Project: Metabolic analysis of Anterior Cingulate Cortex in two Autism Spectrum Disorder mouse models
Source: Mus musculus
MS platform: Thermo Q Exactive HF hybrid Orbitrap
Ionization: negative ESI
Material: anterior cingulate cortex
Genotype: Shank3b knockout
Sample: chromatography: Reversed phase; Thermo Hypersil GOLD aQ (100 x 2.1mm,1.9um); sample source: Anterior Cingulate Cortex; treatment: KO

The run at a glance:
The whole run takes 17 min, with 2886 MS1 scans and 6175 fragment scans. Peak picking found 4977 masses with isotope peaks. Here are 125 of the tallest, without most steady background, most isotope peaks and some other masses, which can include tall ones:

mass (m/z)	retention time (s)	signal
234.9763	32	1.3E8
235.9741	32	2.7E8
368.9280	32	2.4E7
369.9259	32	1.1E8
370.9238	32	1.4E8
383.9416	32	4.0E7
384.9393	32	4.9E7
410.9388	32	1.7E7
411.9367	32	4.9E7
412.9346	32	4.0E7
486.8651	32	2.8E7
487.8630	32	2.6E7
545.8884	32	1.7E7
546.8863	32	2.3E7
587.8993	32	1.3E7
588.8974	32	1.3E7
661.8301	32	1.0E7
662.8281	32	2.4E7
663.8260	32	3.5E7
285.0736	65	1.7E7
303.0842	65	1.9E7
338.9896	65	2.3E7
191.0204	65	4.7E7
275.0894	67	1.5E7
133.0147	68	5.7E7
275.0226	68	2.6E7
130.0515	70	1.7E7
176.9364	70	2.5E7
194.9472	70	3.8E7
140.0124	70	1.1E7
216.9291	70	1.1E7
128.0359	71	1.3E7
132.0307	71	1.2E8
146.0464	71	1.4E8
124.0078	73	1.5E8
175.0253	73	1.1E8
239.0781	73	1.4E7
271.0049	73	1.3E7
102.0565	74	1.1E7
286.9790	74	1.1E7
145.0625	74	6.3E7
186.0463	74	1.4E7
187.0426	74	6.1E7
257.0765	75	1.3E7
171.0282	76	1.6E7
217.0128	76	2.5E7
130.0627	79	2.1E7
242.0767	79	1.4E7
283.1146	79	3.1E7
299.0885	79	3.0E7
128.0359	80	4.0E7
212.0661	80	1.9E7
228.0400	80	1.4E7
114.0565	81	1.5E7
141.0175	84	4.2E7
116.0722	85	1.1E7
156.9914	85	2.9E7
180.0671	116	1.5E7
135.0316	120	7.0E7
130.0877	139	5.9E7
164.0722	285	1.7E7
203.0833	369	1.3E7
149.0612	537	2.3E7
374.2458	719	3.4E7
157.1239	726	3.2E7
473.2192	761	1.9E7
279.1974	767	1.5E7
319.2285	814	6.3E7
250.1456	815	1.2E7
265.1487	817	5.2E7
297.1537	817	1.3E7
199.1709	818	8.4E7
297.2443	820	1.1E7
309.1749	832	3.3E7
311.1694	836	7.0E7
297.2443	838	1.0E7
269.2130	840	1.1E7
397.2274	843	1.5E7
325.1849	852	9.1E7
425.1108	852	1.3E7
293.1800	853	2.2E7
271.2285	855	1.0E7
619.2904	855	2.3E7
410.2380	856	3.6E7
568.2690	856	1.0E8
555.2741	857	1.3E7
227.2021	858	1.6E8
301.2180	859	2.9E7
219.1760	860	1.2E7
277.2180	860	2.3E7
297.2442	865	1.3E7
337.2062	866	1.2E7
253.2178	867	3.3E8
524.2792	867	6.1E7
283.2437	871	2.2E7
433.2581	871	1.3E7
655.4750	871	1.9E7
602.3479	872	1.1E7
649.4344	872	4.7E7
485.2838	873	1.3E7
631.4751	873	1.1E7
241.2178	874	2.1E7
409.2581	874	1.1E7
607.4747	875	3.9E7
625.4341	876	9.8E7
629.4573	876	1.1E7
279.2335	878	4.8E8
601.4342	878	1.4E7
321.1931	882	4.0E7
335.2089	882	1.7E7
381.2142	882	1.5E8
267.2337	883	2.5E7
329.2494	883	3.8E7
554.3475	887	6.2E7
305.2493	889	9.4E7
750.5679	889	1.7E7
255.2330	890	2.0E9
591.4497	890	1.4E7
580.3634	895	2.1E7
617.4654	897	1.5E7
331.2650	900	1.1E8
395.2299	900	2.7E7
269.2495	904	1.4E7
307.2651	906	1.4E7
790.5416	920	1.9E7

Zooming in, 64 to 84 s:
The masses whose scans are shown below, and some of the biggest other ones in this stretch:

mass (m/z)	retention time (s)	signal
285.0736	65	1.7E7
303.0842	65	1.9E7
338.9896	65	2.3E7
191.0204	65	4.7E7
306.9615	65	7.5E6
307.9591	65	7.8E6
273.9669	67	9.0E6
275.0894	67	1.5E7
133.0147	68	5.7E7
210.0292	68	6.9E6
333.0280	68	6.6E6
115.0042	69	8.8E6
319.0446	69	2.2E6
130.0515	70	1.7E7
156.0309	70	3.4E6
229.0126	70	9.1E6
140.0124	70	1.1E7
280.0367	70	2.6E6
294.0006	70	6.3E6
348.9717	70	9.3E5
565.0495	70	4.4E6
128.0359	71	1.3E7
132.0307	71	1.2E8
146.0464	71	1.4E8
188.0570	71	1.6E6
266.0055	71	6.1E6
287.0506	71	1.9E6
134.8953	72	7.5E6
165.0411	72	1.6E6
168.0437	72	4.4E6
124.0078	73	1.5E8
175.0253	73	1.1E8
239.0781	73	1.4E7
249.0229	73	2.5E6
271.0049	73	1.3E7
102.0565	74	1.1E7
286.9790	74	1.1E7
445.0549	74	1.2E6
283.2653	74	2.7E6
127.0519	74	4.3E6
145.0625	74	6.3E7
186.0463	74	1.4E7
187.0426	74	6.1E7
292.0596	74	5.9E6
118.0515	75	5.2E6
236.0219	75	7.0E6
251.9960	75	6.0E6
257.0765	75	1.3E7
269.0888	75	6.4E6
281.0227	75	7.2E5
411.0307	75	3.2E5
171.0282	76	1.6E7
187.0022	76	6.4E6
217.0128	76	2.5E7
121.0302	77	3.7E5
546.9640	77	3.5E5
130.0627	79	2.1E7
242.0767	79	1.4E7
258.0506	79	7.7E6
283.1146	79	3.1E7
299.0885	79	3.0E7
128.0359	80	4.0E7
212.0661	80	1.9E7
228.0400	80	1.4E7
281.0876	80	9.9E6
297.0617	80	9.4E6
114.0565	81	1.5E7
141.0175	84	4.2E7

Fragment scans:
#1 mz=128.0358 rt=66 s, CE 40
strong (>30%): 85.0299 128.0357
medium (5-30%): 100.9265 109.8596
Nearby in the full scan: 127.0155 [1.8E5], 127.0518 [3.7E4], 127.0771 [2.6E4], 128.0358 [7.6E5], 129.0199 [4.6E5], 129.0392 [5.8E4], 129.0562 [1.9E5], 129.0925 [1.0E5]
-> The ion is C5H6NO3-.

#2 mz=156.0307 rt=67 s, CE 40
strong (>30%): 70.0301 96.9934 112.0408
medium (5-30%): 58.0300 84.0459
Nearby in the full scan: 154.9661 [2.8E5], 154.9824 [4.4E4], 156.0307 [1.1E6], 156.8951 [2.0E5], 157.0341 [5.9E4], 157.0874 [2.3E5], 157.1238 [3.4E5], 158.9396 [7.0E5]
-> The ion is C6H6NO4-. Estimated probability 1.00.
Annotated peaks: m/z 58.0300 C2H4NO-; m/z 70.0301 C3H4NO-; m/z 84.0459 C4H6NO-; m/z 96.9934 C4HO3-; m/z 112.0408 C5H6NO2-

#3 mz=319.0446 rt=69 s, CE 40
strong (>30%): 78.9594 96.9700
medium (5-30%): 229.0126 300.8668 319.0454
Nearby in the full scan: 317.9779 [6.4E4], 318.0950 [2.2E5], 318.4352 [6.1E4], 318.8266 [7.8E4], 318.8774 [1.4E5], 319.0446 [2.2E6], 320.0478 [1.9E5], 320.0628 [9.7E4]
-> Ion C8H16O11P-, likely [M-H]- of C8H17O11P; structure open. Estimated probability 0.99. Likely class: Organooxygen compounds.
Candidates for C8H17O11P [M-H]-, with the chance of each: O=C(C(O)C(O)COP(=O)(O)O)C(O)C(O)C(O)CO (in silico) 0.09; O=P(O)(O)OC1OC(C(O)C(O)CO)C(O)C(O)C1O 0.04; none of these 0.87
Annotated peaks: m/z 78.9594 O3P-; m/z 96.9700 H2O4P-; m/z 229.0126 C5H10O8P-; m/z 319.0454 precursor

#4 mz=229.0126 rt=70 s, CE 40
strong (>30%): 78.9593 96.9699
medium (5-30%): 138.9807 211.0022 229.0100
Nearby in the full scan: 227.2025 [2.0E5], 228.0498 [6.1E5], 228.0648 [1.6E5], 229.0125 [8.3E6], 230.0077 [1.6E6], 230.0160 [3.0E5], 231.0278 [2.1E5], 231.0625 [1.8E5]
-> The ion is C5H10O8P-. Estimated probability 1.00.
Annotated peaks: m/z 78.9593 O3P-; m/z 96.9699 H2O4P-; m/z 138.9807 C2H4O5P-; m/z 211.0022 C5H8O7P-; m/z 229.0100 precursor

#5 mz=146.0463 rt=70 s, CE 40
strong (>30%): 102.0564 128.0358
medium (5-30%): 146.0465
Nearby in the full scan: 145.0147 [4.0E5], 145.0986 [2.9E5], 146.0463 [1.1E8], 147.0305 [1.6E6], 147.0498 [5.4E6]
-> The ion is C5H8NO4-. Estimated probability 1.00. Likely class: Carboxylic acids and derivatives.
Annotated peaks: m/z 102.0564 C4H8NO2-; m/z 128.0358 C5H6NO3-; m/z 146.0465 precursor

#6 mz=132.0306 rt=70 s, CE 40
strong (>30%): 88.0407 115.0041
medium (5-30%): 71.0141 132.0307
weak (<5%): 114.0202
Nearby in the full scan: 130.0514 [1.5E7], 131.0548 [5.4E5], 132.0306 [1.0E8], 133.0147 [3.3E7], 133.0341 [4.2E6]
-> The ion is C4H6NO4-. Estimated probability 1.00. Likely class: Carboxylic acids and derivatives.
Annotated peaks: m/z 71.0141 C3H3O2-; m/z 88.0407 C3H6NO2-; m/z 114.0202 C4H4NO3-; m/z 115.0041 C4H3O4-; m/z 132.0307 precursor

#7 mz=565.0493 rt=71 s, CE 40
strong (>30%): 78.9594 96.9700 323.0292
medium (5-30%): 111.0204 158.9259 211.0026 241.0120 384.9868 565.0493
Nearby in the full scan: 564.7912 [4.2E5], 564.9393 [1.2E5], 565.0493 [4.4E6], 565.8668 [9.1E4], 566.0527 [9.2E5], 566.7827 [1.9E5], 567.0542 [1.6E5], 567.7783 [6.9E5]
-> Level 2: Uridine diphosphate glucose | C15H24N2O17P2 | [M-H]- | O=c1ccn(C2OC(COP(=O)(O)OP(=O)(O)OC3OC(CO)C(O)C(O)C3O)C(O)C2O)c(=O)[nH]1 No standard was run, so an isomer is possible. (Nucleosides, nucleotides, and analogues > Pyrimidine nucleotides).
Annotated peaks: m/z 78.9594 O3P-; m/z 96.9700 H2O4P-; m/z 111.0204 C4H3N2O2-; m/z 211.0026 C5H8O7P-; m/z 323.0292 C9H12N2O9P-; m/z 384.9868 C9H11N2O11P2-; m/z 565.0493 precursor

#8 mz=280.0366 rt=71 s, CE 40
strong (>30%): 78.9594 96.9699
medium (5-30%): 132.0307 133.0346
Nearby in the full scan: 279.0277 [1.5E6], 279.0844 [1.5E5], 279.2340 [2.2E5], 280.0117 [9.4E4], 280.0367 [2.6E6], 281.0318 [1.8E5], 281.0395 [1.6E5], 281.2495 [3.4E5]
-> Formula only (level 4): ion C5H16NO8P2-; adduct uncertain.
Annotated peaks: m/z 78.9594 O3P-; m/z 96.9699 H2O4P-; m/z 132.0307 C4H6NO4-

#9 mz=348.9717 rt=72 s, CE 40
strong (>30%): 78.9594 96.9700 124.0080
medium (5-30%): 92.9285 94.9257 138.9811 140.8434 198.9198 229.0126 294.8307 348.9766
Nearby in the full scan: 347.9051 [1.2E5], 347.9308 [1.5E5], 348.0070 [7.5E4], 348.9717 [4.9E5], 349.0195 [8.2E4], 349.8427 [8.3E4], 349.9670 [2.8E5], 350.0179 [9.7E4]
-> Likely inorganic or metal-containing ion. Estimated probability 0.80.

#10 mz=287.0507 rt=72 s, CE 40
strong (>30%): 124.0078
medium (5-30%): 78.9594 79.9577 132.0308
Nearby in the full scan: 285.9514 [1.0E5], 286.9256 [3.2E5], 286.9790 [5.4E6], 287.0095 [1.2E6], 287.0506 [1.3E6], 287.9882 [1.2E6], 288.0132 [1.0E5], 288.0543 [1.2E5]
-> Tentative formulas, best first: C14H11N2O3S-, score 0.65. Top candidate: [M-H]- of C14H12N2O3S. The spectrum may be mixed.

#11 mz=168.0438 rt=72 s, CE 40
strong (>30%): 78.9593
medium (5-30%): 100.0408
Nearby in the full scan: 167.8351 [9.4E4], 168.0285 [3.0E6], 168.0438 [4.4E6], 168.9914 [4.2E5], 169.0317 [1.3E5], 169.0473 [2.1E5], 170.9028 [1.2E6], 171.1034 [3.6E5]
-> Ion C4H11NO4P-, likely [M-H]- of C4H12NO4P; structure open. Estimated probability 0.98. Likely class: Organic phosphoric acids and derivatives.
Candidates for C4H12NO4P [M-H]-, with the chance of each: Demanyl phosphate, CN(C)CCOP(=O)(O)O 0.34; 2-(ethylamino)ethyl dihydrogen phosphate, CCNCCOP(=O)(O)O 0.05; none of these 0.61
Annotated peaks: m/z 78.9593 O3P-

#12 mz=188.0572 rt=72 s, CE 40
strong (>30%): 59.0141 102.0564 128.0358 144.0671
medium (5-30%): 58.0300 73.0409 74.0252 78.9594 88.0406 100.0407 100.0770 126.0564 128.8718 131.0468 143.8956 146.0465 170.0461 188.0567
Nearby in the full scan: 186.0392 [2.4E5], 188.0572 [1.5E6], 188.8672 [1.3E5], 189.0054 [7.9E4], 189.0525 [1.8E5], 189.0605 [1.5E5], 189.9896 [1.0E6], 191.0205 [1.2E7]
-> C7H11NO5, seen as [M-H]-. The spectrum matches N-acetyl-dl-glutamic acid, CC(O)=NC(CCC(=O)O)C(=O)O (MSI level 2). Class: Carboxylic acids and derivatives.
Annotated peaks: m/z 58.0300 C2H4NO-; m/z 59.0141 C2H3O2- acetate or sugar cross-ring ion; m/z 100.0407 C4H6NO2-; m/z 100.0770 C5H10NO-; m/z 102.0564 C4H8NO2-; m/z 126.0564 C6H8NO2-; m/z 128.0358 C5H6NO3- (piece *CC(N=C(C)O)C(=O)O); m/z 144.0671 C6H10NO3-; m/z 146.0465 C5H8NO4-; m/z 170.0461 C7H8NO4-; m/z 188.0567 precursor

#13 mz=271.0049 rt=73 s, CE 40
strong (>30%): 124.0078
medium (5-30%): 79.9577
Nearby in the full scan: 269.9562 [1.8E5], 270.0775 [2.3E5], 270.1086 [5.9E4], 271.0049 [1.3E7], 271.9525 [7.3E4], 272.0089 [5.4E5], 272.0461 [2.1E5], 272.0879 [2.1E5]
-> The ion is C4H12N2NaO6S2-. Another ion of the same compound would help confirm this. Estimated probability 0.91.
Annotated peaks: m/z 124.0078 C2H6NO3S-

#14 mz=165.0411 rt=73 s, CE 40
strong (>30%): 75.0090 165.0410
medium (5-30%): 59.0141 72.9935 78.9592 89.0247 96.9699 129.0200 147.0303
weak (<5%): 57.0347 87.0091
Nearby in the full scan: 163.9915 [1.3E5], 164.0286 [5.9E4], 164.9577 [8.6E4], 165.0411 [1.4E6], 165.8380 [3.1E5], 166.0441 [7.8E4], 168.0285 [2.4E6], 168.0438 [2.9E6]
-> The ion is C5H9O6-. Estimated probability 1.00. Likely class: Organooxygen compounds.
Annotated peaks: m/z 57.0347 C3H5O-; m/z 59.0141 C2H3O2-; m/z 72.9935 C2HO3-; m/z 75.0090 C2H3O3-; m/z 87.0091 C3H3O3-; m/z 89.0247 C3H5O3-; m/z 129.0200 C5H5O4-; m/z 147.0303 C5H7O5-; m/z 165.0410 precursor

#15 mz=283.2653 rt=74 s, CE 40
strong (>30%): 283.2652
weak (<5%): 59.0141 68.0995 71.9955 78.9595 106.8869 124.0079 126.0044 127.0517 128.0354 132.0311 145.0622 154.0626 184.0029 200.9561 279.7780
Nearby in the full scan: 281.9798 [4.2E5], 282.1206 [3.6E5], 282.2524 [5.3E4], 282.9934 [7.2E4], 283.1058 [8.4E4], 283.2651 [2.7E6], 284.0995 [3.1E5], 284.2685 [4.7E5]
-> Ion C18H35O2-, likely [M-H]- of C18H36O2; structure open.

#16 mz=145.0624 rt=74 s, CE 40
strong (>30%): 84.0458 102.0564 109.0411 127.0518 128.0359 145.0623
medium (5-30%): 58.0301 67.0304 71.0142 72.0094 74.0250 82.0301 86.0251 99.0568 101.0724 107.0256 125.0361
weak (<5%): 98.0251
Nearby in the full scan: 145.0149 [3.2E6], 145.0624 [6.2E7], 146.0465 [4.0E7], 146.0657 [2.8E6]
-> [M-H]- of Glutamine (C5H10N2O3); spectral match. NC(=O)CCC(N)C(=O)O. Compound class: Carboxylic acids and derivatives.
Annotated peaks: m/z 58.0301 C2H4NO-; m/z 67.0304 C3H3N2-; m/z 71.0142 C3H3O2-; m/z 72.0094 C2H2NO2-; m/z 74.0250 C2H4NO2- glycinate; m/z 82.0301 C4H4NO-; m/z 84.0458 C4H6NO-; m/z 86.0251 C3H4NO2-; m/z 98.0251 C4H4NO2-; m/z 99.0568 C4H7N2O-; m/z 101.0724 C4H9N2O-; m/z 102.0564 C4H8NO2-; m/z 109.0411 C5H5N2O-; m/z 127.0518 C5H7N2O2-; m/z 128.0359 C5H6NO3-; m/z 145.0623 precursor

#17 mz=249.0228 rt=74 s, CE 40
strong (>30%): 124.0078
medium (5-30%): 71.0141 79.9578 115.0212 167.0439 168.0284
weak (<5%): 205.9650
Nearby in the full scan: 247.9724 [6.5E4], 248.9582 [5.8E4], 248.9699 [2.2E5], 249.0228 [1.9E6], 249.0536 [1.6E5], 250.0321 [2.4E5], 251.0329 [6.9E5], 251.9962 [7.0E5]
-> The ion is C4H13N2O6S2-. Estimated probability 0.92.
Annotated peaks: m/z 71.0141 C3H3O2-; m/z 124.0078 C2H6NO3S-

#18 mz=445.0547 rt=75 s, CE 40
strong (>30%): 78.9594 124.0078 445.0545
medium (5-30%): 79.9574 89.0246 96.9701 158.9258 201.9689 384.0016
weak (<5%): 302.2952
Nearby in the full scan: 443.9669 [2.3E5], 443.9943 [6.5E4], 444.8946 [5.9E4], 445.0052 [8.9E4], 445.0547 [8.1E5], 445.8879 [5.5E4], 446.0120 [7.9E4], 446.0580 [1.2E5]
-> [M-H]- of C11H20N4O11P2. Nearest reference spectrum Cdp-ethanolamine, NCCOP(=O)(O)OP(=O)(O)OCC1OC(n2ccc(N)nc2=O)C(O)C1O; the fit is partial, so an isomer is as likely. Compound class: Nucleosides, nucleotides, and analogues > Pyrimidine nucleotides.
Annotated peaks: m/z 78.9594 O3P-; m/z 96.9701 H2O4P-; m/z 201.9689 C2H6NO6P2-; m/z 384.0016 C9H12N3O10P2-; m/z 445.0545 precursor

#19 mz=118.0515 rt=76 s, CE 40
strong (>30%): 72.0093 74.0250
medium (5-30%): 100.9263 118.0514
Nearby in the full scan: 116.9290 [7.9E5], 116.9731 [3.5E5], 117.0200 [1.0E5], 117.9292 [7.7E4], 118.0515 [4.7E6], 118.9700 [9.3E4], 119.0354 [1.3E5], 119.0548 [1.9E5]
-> threonine, CC(O)C(N)C(=O)O; C4H9NO3, [M-H]-. No standard was run. Estimated probability 0.93. Likely class: Carboxylic acids and derivatives.
Candidates for C4H9NO3 [M-H]-, with the chance of each: threonine, CC(O)C(N)C(=O)O 0.93; none of these 0.07
Annotated peaks: m/z 72.0093 C2H2NO2-; m/z 74.0250 C2H4NO2- glycinate; m/z 118.0514 precursor

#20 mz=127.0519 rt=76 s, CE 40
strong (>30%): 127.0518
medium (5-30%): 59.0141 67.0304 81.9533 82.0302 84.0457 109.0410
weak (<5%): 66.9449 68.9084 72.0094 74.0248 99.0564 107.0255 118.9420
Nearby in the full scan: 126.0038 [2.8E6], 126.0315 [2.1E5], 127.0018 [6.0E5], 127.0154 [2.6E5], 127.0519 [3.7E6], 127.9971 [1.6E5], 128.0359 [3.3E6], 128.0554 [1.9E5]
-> Appears at about the same time as scan 16, and together they fit one molecule, C5H10N2O3, as [M-H]- there and [M-H-H2O]- here. The ion is then C5H7N2O2-.
Annotated peaks: m/z 59.0141 C2H3O2-; m/z 67.0304 C3H3N2-; m/z 72.0094 C2H2NO2-; m/z 74.0248 C2H4NO2-; m/z 82.0302 C4H4NO-; m/z 84.0457 C4H6NO-; m/z 99.0564 C4H7N2O-; m/z 109.0410 C5H5N2O-; m/z 127.0518 precursor

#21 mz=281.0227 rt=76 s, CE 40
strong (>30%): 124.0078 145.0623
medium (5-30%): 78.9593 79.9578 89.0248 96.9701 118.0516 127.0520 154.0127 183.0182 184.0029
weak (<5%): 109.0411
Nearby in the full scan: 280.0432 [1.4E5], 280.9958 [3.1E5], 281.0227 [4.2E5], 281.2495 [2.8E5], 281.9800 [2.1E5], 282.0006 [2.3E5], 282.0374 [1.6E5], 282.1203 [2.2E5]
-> Unknown. The spectrum may be mixed.

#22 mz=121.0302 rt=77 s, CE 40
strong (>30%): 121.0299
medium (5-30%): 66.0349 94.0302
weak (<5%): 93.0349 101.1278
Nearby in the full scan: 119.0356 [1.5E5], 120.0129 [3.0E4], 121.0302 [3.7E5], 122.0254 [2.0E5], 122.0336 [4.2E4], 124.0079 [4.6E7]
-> Best ion formula, uncertain: C7H5O2-.

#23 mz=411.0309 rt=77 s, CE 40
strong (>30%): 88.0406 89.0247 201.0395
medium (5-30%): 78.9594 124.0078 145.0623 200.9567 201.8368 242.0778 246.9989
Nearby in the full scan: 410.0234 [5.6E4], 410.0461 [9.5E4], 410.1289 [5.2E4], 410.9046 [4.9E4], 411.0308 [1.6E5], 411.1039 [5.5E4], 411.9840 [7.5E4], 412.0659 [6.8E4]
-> Unknown. The spectrum may be mixed.

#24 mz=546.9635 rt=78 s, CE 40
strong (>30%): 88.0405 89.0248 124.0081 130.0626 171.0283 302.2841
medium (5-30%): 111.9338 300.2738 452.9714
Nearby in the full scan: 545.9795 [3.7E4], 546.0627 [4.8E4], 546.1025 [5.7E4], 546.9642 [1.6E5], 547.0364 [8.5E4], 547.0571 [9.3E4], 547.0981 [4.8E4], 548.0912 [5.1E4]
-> Unknown. The spectrum may be mixed.

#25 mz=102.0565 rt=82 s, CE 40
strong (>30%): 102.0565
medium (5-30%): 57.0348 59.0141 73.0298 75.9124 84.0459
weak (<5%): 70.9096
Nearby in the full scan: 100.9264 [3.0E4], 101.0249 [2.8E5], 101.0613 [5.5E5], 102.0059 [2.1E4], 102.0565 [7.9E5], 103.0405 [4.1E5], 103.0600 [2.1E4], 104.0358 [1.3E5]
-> Elutes with scan 16, which has this ion among its fragments, so it may be a piece formed before the scan. From this scan alone: The ion is C4H8NO2-. Estimated probability 1.00.
Annotated peaks: m/z 57.0348 C3H5O-; m/z 59.0141 C2H3O2-; m/z 73.0298 C3H5O2-; m/z 84.0459 C4H6NO-; m/z 102.0565 precursor

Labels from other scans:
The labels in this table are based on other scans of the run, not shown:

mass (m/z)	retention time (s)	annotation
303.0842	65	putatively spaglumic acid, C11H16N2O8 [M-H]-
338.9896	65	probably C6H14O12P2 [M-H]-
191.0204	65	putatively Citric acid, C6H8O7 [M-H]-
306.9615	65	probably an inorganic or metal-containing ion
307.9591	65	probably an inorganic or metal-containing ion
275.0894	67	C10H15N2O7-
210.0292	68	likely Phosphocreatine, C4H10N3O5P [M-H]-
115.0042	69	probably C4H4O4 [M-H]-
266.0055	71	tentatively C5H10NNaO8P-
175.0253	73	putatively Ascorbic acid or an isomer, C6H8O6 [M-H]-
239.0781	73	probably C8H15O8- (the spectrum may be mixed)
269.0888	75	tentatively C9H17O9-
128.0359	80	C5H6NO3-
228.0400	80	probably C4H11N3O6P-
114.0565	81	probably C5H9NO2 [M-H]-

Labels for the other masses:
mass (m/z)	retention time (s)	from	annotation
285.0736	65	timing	probably [M-H-H2O]- of the molecule that gives 303.0842 (putatively spaglumic acid)
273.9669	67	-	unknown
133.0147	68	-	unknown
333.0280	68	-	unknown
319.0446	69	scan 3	probably C8H17O11P [M-H]-
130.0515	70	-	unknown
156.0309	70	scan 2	C6H6NO4-
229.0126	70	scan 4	C5H10O8P-
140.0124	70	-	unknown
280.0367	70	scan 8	C5H16NO8P2-
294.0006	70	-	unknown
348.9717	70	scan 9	probably an inorganic or metal-containing ion
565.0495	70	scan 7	putatively Uridine diphosphate glucose or an isomer, C15H24N2O17P2 [M-H]-
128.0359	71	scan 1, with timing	C5H6NO3-, probably an in-source fragment of the molecule that gives 146.0464 (C5H8NO4-)
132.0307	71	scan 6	C4H6NO4-
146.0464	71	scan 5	C5H8NO4-
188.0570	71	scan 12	putatively N-acetyl-dl-glutamic acid, C7H11NO5 [M-H]-
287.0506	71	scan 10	unknown
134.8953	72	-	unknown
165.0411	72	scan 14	C5H9O6-
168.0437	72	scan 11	probably C4H12NO4P [M-H]-
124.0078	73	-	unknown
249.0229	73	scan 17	C4H13N2O6S2-
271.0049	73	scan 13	probably C4H12N2NaO6S2-
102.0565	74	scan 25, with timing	C4H8NO2-, probably an in-source fragment of the molecule that gives 145.0625 (putatively Glutamine)
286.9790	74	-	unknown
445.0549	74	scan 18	tentatively Cdp-ethanolamine or an isomer, C11H20N4O11P2 [M-H]-
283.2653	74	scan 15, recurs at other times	probably C18H36O2 [M-H]- (perhaps background, or a peak's tail)
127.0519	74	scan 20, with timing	probably [M-H-H2O]- of the molecule that gives 145.0625 (putatively Glutamine)
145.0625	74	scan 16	putatively Glutamine, C5H10N2O3 [M-H]-
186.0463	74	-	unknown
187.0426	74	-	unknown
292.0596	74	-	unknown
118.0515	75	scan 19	threonine, C4H9NO3 [M-H]-
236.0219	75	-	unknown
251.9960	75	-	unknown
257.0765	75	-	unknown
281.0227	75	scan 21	unknown
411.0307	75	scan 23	unknown
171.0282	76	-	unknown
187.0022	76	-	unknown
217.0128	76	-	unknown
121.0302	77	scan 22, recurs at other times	tentatively C7H5O2- (perhaps background, or a peak's tail)
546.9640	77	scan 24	unknown
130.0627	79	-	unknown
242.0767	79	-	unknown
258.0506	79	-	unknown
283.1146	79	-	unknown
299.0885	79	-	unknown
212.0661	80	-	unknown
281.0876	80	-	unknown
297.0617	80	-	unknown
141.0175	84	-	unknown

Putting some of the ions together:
- At 65 s, 2 masses probably come from one molecule, putatively spaglumic acid (C11H16N2O8): 303.0842 [M-H]- and 285.0736 [M-H-H2O]-.
- At 74 s, 3 masses probably come from one molecule, putatively Glutamine (C5H10N2O3): 145.0625 [M-H]-, 127.0519 [M-H-H2O]- and 102.0565 fragment.